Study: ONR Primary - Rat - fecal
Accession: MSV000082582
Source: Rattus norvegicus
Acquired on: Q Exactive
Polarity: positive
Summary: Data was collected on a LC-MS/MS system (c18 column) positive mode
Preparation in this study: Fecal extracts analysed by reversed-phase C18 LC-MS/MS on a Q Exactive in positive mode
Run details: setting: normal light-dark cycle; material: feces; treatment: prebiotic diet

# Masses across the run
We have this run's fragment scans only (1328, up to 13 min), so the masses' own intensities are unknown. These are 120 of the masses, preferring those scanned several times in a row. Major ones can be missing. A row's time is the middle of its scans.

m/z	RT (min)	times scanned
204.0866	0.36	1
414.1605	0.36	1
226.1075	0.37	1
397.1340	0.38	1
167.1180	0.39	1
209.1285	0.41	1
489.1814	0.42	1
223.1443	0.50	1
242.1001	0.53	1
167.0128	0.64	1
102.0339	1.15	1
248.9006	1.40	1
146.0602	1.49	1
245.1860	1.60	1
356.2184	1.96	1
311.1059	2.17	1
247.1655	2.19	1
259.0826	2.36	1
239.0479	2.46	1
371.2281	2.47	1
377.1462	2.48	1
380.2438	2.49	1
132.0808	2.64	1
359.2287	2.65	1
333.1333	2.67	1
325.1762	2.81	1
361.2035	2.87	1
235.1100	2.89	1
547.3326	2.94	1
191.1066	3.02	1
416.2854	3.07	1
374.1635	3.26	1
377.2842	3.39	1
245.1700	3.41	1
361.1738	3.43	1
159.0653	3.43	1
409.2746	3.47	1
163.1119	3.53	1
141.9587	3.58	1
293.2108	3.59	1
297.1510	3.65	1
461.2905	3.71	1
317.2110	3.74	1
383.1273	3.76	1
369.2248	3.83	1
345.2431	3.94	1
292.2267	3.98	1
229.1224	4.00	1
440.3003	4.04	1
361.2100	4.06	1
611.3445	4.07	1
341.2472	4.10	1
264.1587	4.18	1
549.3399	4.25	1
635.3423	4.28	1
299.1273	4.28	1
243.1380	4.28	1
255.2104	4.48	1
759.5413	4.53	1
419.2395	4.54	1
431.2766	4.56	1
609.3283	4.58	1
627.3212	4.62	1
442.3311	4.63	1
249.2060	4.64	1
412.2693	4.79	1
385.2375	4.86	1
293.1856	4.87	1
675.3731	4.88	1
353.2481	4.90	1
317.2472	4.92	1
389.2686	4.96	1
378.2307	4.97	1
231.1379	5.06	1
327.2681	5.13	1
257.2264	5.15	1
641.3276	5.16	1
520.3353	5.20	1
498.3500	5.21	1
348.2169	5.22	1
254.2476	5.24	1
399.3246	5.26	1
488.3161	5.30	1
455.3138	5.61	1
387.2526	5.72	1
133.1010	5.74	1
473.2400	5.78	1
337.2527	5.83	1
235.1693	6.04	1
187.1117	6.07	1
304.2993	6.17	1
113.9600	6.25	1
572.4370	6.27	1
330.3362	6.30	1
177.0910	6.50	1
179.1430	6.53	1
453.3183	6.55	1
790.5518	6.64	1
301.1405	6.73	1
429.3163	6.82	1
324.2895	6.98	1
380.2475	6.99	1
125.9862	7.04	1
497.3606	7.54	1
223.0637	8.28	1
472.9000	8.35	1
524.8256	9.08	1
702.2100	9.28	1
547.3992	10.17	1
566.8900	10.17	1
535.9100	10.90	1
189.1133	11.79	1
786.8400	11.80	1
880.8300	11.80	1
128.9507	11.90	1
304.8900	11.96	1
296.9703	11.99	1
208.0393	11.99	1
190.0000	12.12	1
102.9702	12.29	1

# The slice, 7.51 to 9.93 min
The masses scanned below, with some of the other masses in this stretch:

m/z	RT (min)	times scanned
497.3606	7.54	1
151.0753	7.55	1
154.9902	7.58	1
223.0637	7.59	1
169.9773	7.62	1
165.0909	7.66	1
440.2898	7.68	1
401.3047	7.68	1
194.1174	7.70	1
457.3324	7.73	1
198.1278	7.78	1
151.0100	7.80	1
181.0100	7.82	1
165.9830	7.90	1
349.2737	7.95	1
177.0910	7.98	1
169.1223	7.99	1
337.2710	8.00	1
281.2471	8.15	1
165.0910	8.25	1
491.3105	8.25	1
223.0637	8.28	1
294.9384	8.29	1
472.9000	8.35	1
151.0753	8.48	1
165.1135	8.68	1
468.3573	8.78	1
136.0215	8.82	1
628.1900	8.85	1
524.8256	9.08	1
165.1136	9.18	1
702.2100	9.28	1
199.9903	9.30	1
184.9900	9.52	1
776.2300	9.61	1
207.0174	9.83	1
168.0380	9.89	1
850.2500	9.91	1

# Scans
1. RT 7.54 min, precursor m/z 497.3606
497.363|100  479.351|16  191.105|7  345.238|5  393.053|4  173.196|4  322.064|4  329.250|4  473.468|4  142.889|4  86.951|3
Ion formula probably C30H50NaO4+.

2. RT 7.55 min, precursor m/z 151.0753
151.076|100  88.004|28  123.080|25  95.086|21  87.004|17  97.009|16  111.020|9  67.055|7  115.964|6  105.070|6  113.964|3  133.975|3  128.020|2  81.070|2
The ion is C9H11O2+. A better scan would help confirm this.

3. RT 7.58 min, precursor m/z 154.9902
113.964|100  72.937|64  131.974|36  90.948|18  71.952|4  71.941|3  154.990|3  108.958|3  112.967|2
Reads as inorganic or metal-containing ion. Confidence 0.80.

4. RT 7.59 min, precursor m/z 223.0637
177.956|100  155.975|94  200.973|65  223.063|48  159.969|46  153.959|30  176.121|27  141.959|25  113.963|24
Reads as inorganic or metal-containing ion. Confidence 0.80.

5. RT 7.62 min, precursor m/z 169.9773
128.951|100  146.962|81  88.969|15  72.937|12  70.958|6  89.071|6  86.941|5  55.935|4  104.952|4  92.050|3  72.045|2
Reads as inorganic or metal-containing ion. Confidence 0.80.

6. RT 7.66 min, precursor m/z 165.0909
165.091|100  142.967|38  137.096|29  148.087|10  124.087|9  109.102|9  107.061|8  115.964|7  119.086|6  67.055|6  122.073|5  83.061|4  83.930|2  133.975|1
Likely formula C10H12O2 ([M+H]+, ion C10H13O2+).

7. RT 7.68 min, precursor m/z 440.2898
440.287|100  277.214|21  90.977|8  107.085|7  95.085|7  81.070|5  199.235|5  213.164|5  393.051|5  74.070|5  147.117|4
Small ions: 147.117 C11H15+, 107.085 C8H11+, 95.085 C7H11+, 81.070 C6H9+.

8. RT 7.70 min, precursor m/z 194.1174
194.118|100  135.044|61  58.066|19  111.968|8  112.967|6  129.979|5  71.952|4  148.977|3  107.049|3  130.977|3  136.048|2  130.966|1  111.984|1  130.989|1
Likely formula C11H16NO2 ([M]+, ion C11H16NO2+). Confidence 0.74.
Annotated peaks:
  58.066 C3H8N+
  107.049 C7H7O+ loss of C4H9NO
  135.044 C8H7O2+ loss of C3H9N
  194.118 precursor
Chance of each structure for C11H16NO2 [M]+:
  0.53 (4-carboxyphenyl)methyl-trimethylazanium, C[N+](C)(C)Cc1ccc(C(=O)O)cc1
  0.47 something else

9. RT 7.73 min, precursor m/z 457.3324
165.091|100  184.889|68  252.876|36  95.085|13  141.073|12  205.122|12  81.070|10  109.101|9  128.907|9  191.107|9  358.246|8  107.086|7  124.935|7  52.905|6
Likely formula C29H44O4 ([M+H]+, ion C29H45O4+). Confidence 0.75.
Annotated peaks:
  81.070 C6H9+
  95.085 C7H11+
  107.086 C8H11+
  109.101 C8H13+
  165.091 C10H13O2+
  191.107 C12H15O2+
  205.122 C13H17O2+
Chance of each structure for C29H44O4 [M+H]+:
  0.14 CC(=CCCC(C)=CCCC1(C)CCc2c(C)c(O)c(C)c(C)c2O1)CCC=C(CO)CO
  0.13 CC(=CCCC1(C)CCc2c(C)c(O)c(C)c(C)c2O1)CCC=C(C)CCCC(C)C(=O)O (in silico)
  0.73 something else

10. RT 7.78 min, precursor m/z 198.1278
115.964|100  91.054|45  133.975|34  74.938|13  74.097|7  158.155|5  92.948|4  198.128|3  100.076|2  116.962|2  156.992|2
The ion is C14H16N+. Much of the strong signal is not assigned to this ion.

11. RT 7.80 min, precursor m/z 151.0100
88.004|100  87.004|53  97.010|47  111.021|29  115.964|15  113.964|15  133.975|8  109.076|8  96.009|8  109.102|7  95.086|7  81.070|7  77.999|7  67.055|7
Not annotated.

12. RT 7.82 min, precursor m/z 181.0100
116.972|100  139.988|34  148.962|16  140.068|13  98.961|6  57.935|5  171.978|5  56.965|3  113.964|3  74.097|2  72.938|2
Reads as inorganic or metal-containing ion. Confidence 0.80.

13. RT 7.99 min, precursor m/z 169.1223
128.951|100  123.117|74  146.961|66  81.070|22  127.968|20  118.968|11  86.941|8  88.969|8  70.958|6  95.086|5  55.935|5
Ion formula probably C10H17O2+. Another ion of the same compound would help confirm this. Much of the strong signal is not assigned to this ion.

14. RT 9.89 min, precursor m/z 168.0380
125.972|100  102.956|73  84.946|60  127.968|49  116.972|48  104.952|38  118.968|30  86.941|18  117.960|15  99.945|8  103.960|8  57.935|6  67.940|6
Reads as inorganic or metal-containing ion. Confidence 0.80.

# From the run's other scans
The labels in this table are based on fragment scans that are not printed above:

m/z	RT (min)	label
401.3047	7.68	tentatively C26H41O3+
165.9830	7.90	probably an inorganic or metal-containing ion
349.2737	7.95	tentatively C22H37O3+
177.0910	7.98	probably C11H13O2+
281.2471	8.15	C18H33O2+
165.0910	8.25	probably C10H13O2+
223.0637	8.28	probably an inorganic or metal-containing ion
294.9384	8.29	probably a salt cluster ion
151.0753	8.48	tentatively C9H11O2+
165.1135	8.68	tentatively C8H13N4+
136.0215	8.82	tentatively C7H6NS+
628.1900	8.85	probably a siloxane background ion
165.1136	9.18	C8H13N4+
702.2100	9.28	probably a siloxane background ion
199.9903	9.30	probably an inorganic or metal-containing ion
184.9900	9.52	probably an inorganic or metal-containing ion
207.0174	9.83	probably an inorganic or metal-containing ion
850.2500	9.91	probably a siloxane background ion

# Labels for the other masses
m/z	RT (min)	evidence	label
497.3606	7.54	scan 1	tentatively C30H50NaO4+
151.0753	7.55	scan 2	probably C9H11O2+
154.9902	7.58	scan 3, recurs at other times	probably an inorganic or metal-containing ion (perhaps background, or a peak's tail)
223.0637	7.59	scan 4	probably an inorganic or metal-containing ion
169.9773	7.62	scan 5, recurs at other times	probably an inorganic or metal-containing ion (perhaps background, or a peak's tail)
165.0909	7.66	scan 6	probably C10H12O2 [M+H]+
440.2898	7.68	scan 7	unknown
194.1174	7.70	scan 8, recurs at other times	probably C11H16NO2 [M]+ (perhaps background, or a peak's tail)
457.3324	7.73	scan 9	probably C29H44O4 [M+H]+
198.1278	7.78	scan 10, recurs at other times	probably C14H16N+ (the spectrum may be mixed) (perhaps background, or a peak's tail)
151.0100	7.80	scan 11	unknown
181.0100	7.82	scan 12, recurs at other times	probably an inorganic or metal-containing ion (perhaps background, or a peak's tail)
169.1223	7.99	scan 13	tentatively C10H17O2+ (the spectrum may be mixed)
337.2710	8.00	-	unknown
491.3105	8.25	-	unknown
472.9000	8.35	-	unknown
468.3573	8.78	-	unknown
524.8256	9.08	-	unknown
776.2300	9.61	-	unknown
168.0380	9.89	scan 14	probably an inorganic or metal-containing ion